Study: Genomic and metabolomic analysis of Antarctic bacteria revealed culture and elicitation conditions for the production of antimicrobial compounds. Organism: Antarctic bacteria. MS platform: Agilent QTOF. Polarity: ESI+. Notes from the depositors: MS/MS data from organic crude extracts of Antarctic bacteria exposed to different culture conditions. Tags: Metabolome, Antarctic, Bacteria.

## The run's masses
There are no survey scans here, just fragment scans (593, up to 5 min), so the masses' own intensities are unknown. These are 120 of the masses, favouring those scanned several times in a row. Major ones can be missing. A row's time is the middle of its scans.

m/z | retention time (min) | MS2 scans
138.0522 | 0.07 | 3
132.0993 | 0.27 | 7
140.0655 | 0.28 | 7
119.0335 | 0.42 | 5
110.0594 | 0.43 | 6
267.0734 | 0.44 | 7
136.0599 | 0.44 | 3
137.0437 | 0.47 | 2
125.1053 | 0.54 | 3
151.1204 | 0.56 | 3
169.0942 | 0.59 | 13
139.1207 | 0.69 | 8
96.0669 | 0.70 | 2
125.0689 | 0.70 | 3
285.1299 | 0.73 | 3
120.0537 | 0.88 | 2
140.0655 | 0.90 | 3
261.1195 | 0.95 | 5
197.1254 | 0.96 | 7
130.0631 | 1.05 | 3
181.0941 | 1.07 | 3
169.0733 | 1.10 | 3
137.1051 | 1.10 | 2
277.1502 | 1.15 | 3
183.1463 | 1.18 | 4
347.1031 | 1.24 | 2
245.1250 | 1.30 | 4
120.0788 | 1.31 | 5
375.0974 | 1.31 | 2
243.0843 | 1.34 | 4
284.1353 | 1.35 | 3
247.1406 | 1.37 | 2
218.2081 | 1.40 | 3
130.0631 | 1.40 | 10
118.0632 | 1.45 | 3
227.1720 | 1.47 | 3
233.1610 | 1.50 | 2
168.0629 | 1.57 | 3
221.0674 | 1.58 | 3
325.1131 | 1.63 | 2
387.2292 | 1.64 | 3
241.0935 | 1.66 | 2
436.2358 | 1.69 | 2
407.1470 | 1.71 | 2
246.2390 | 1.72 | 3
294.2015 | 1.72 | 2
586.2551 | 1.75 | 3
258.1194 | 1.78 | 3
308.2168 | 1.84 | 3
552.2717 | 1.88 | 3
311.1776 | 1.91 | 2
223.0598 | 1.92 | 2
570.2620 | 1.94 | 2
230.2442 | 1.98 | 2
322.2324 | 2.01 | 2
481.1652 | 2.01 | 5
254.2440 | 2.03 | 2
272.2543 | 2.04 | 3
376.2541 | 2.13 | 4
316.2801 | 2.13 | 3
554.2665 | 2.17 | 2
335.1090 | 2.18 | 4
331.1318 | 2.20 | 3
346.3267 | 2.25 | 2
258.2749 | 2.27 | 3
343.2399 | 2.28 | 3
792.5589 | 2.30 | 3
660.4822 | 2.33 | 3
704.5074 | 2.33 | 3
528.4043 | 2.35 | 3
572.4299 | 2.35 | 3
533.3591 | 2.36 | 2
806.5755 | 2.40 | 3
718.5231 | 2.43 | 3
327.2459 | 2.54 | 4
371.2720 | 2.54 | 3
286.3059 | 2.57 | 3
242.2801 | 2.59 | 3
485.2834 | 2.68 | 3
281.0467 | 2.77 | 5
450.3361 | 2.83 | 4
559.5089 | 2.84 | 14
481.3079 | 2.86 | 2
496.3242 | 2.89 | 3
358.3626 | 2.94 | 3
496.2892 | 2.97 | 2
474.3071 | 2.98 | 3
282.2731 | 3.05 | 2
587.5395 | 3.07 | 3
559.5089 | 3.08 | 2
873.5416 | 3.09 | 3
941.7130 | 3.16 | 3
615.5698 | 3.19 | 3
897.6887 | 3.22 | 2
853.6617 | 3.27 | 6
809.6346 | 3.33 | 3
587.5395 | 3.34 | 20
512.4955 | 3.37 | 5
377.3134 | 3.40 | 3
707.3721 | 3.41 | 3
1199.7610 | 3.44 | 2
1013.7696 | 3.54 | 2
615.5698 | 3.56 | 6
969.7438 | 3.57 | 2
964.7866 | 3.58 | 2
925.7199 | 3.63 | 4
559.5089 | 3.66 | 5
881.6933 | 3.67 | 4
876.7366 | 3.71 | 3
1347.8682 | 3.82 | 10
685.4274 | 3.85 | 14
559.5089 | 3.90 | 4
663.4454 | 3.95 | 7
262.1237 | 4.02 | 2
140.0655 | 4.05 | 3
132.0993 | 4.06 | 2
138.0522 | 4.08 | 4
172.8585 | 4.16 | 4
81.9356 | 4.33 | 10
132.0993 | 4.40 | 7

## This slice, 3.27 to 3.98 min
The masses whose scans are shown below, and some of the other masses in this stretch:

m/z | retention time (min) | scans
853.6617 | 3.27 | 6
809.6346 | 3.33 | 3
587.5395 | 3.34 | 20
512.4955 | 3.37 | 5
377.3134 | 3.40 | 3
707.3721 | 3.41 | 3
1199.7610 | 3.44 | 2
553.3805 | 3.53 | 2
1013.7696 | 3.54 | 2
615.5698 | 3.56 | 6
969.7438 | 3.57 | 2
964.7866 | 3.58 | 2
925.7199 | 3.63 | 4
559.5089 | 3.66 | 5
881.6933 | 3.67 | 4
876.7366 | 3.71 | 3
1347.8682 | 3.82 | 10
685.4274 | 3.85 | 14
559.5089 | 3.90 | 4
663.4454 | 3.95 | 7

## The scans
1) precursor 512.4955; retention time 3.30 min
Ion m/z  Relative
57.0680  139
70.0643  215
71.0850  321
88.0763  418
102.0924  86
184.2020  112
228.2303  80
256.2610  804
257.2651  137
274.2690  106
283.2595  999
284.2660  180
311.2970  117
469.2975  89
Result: Fragments with one fitting formula: 102.0924 C5H12NO+, 88.0763 C4H10NO+, 71.0850 C5H11+, 70.0643 C4H8N+. Often a marker: 70.0643 (proline immonium); isomers are possible.

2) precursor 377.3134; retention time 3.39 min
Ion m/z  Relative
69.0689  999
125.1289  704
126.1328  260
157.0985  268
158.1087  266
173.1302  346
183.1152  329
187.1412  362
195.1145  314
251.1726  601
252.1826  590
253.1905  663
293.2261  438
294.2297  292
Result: Fragments with one fitting formula: 69.0689 C5H9+.

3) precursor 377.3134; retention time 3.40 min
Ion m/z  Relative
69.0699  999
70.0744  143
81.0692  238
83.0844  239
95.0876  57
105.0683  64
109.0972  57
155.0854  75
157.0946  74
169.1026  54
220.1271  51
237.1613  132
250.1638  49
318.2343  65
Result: Fragments with one fitting formula: 155.0854 C12H11+, 83.0844 C6H11+, 69.0699 C5H9+. Ranked ion formulas (unconfirmed): C23H41N2O2+, score 0.39.

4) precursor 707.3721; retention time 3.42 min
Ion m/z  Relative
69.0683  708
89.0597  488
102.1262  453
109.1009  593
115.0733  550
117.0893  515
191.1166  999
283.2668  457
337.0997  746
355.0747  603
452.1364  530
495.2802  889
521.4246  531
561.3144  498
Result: Mass differences fit C6H10O4 to 561.3144. Fragments with one fitting formula: 109.1009 C8H13+, 102.1262 C6H16N+, 89.0597 C4H9O2+, 69.0683 C5H9+. Often a marker: 89.0597 (polyethylene glycol unit); isomers are possible.

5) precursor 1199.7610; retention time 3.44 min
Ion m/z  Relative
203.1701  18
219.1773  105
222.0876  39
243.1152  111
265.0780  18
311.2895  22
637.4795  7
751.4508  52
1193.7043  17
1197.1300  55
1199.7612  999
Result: Tentative composition C73H108NaO12+. A better scan would help confirm this.

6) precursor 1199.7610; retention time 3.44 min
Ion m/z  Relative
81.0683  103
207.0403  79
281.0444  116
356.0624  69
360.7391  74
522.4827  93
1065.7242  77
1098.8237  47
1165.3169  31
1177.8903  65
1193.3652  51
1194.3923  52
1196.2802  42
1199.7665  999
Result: Likely Antioxidant 1010, CC(C)(C)c1cc(CCC(=O)OCC(COC(=O)CCc2cc(C(C)(C)C)c(O)c(C(C)(C)C)c2)(COC(=O)CCc2cc(C(C)(C)C)c(O)c(C(C)(C)C)c2)COC(=O)CCc2cc(C(C)(C)C)c(O)c(C(C)(C)C)c2)cc(C(C)(C)C)c1O (C73H108O12, [M+Na]+). A better scan would help confirm this. (p = 0.86).
Annotated peaks:
  m/z 1199.7665 precursor
  m/z 207.0403 C12H8NaO2+
Structure candidates for C73H108O12 [M+Na]+, most likely first:
  Antioxidant 1010, CC(C)(C)c1cc(CCC(=O)OCC(COC(=O)CCc2cc(C(C)(C)C)c(O)c(C(C)(C)C)c2)(COC(=O)CCc2cc(C(C)(C)C)c(O)c(C(C)(C)C)c2)COC(=O)CCc2cc(C(C)(C)C)c(O)c(C(C)(C)C)c2)cc(C(C)(C)C)c1O: 0.86
  something else: 0.14

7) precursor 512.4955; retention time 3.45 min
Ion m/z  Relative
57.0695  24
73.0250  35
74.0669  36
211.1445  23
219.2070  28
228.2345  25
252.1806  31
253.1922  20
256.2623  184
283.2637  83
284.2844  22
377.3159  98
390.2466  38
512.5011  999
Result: Fragments with one fitting formula: 57.0695 C4H9+.

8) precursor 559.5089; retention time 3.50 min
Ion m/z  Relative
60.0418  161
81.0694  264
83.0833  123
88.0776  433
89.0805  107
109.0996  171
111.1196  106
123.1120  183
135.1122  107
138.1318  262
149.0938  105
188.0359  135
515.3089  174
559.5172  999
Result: Tentative composition C34H68N2NaO2+. Another ion of the same compound would help confirm this.

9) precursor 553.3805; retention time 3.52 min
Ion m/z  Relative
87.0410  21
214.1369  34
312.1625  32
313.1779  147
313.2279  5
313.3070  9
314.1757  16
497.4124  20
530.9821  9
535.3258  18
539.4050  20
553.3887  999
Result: Tentative composition C33H54NaO5+. A better scan would help confirm this.

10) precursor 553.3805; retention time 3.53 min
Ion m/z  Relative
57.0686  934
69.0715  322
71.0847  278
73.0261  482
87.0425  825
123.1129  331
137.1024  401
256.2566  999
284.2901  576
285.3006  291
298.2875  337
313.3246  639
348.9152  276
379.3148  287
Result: Tentative composition C33H54NaO5+. A better scan would help confirm this. Much of the strong signal is not assigned to this ion.

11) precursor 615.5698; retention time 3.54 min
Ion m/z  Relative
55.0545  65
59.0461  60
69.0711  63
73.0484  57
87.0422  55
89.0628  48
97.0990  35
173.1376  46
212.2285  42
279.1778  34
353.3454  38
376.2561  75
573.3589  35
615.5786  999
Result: Fragments with one fitting formula: 87.0422 C4H7O2+, 69.0711 C5H9+, 55.0545 C4H7+.

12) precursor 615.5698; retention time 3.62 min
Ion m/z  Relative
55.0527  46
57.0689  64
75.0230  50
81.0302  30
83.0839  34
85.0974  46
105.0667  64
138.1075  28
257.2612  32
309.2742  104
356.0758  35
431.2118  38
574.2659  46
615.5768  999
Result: Fragments with one fitting formula: 83.0839 C6H11+, 57.0689 C4H9+, 55.0527 C4H7+.

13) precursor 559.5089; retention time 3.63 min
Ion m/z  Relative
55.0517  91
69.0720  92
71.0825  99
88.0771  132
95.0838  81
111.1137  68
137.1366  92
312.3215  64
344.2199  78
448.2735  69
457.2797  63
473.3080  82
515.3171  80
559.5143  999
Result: Ion formula C34H68N2NaO2+; adduct and structure open. Another ion of the same compound would help confirm this.

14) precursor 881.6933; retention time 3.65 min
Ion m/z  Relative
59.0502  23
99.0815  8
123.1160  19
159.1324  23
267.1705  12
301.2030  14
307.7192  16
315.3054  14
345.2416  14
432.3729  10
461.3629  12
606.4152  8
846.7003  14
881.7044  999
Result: Fragments with one fitting formula: 99.0815 C6H11O+, 59.0502 C3H7O+.

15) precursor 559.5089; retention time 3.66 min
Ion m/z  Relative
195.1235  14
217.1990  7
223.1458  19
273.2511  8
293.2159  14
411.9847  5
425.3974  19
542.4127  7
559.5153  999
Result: Tentative composition C34H68N2NaO2+. Another ion of the same compound would help confirm this. (p = 0.67).
Annotated peaks:
  m/z 559.5153 precursor
  m/z 273.2511 C15H33N2O2+

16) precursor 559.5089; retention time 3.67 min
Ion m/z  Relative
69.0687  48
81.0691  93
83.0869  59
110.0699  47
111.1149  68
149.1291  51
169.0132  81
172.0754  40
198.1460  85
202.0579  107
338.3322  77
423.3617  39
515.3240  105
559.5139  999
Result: Ion formula C34H68N2NaO2+; adduct and structure open. Another ion of the same compound would help confirm this.

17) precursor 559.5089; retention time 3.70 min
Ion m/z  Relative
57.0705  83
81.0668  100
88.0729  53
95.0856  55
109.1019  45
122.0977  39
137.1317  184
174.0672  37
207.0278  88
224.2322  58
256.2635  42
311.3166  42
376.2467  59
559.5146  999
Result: Tentative composition C34H68N2NaO2+. Another ion of the same compound would help confirm this. (p = 0.72).
Annotated peaks:
  m/z 559.5146 precursor
  m/z 256.2635 C16H34NO+
  m/z 137.1317 C10H17+
  m/z 109.1019 C8H13+
  m/z 95.0856 C7H11+
  m/z 57.0705 C4H9+

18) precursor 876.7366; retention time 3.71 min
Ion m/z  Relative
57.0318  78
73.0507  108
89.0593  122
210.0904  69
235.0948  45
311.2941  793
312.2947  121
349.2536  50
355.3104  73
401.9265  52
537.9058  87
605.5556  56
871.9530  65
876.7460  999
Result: Fragments with one fitting formula: 89.0593 C4H9O2+, 57.0318 C3H5O+. Often a marker: 89.0593 (polyethylene glycol unit); isomers are possible.

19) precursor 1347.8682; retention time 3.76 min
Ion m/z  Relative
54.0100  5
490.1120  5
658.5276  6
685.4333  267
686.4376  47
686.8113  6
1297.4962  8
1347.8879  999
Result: Tentative composition C84H126NaO8P2+. Another ion of the same compound would help confirm this.

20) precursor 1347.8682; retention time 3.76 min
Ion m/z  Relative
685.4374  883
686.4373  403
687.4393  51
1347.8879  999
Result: Tentative composition C84H126NaO8P2+. Another ion of the same compound would help confirm this. Much of the strong signal is not assigned to this ion.

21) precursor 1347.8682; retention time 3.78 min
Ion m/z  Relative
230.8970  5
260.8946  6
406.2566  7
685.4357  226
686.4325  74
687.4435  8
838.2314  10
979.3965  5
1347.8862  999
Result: Tentative composition C84H126NaO8P2+. Another ion of the same compound would help confirm this.

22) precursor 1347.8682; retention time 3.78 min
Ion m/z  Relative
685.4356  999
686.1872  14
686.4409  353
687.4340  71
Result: Tentative composition C84H126NaO8P2+. Another ion of the same compound would help confirm this. Much of the strong signal is not assigned to this ion.

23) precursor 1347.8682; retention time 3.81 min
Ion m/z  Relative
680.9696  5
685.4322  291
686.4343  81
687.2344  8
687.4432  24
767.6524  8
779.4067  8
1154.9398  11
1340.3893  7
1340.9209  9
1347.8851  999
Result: Ion formula C84H126NaO8P2+; adduct and structure open. Another ion of the same compound would help confirm this.

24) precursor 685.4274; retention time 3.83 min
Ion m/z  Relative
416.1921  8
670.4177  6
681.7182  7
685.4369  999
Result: Ion formula C42H63NaO4P+; adduct and structure open. Another ion of the same compound would help confirm this.

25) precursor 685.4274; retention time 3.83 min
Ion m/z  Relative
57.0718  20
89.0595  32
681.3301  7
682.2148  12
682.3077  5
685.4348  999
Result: Ion formula C42H63NaO4P+; adduct and structure open. Another ion of the same compound would help confirm this.

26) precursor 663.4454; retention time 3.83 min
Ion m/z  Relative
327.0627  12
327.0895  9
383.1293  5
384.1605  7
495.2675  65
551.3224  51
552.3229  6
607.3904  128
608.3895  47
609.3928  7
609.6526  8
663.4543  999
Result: Likely Tris(2,4-di-tert-butylphenyl)phosphate, CC(C)(C)c1ccc(OP(=O)(Oc2ccc(C(C)(C)C)cc2C(C)(C)C)Oc2ccc(C(C)(C)C)cc2C(C)(C)C)c(C(C)(C)C)c1 (C42H63O4P, [M+H]+). (p = 0.87). Likely class: Organic phosphoric acids and derivatives.
Annotated peaks:
  m/z 663.4543 precursor
  m/z 607.3904 C38H56O4P+ (loss of C4H8)
  m/z 551.3224 C34H48O4P+
  m/z 495.2675 C30H40O4P+
Structure candidates for C42H63O4P [M+H]+, most likely first:
  Tris(2,4-di-tert-butylphenyl)phosphate, CC(C)(C)c1ccc(OP(=O)(Oc2ccc(C(C)(C)C)cc2C(C)(C)C)Oc2ccc(C(C)(C)C)cc2C(C)(C)C)c(C(C)(C)C)c1: 0.87
  something else: 0.13

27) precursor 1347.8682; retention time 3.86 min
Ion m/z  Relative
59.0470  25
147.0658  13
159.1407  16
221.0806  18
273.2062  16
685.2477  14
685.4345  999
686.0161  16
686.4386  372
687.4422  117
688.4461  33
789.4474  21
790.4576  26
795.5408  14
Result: Ion formula C84H126NaO8P2+; adduct and structure open. Another ion of the same compound would help confirm this. Much of the strong signal is not assigned to this ion.

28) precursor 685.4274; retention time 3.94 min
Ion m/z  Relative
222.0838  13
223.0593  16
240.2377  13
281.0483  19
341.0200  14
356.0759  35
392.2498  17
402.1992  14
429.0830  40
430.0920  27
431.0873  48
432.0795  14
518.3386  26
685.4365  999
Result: Tentative composition C42H63NaO4P+. Another ion of the same compound would help confirm this.

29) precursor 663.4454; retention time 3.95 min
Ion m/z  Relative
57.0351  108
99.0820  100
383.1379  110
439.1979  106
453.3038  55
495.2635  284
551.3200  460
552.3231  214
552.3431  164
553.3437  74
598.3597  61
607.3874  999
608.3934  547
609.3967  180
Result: Ion C42H64O4P+, likely [M+H]+ of C42H63O4P; structure open. A better scan would help confirm this. (p = 0.81).
Annotated peaks:
  m/z 607.3874 C38H56O4P+ (loss of C4H8)
  m/z 495.2635 C30H40O4P+
  m/z 439.1979 C26H32O4P+
  m/z 383.1379 C22H24O4P+
Structure candidates for C42H63O4P [M+H]+, most likely first:
  Tris(2,4-di-tert-butylphenyl)phosphate, CC(C)(C)c1ccc(OP(=O)(Oc2ccc(C(C)(C)C)cc2C(C)(C)C)Oc2ccc(C(C)(C)C)cc2C(C)(C)C)c(C(C)(C)C)c1: 0.35
  tris(2,6-ditert-butylphenyl) phosphate, CC(C)(C)c1cccc(C(C)(C)C)c1OP(=O)(Oc1c(C(C)(C)C)cccc1C(C)(C)C)Oc1c(C(C)(C)C)cccc1C(C)(C)C: 0.03
  something else: 0.62

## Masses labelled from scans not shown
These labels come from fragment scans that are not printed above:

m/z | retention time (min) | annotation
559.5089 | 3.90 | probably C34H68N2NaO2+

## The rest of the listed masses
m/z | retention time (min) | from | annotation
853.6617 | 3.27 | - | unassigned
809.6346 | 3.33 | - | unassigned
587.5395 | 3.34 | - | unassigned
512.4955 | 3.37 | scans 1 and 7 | unassigned
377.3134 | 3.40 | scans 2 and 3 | unassigned
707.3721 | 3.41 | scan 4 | unassigned
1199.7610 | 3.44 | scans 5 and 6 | likely Antioxidant 1010, C73H108O12 [M+Na]+, usually a lab contaminant
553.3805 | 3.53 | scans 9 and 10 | tentatively C33H54NaO5+
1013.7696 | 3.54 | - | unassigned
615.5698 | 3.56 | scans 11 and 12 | unassigned
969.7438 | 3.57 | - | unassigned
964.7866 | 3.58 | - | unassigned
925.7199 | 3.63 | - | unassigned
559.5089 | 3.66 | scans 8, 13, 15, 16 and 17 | tentatively C34H68N2NaO2+
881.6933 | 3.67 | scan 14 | unassigned
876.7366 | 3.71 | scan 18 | unassigned
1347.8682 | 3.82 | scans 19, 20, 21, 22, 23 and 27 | tentatively C84H126NaO8P2+
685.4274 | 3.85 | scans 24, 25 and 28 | probably C42H63NaO4P+
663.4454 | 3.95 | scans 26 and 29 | likely Tris(2,4-di-tert-butylphenyl)phosphate, C42H63O4P [M+H]+, usually a lab contaminant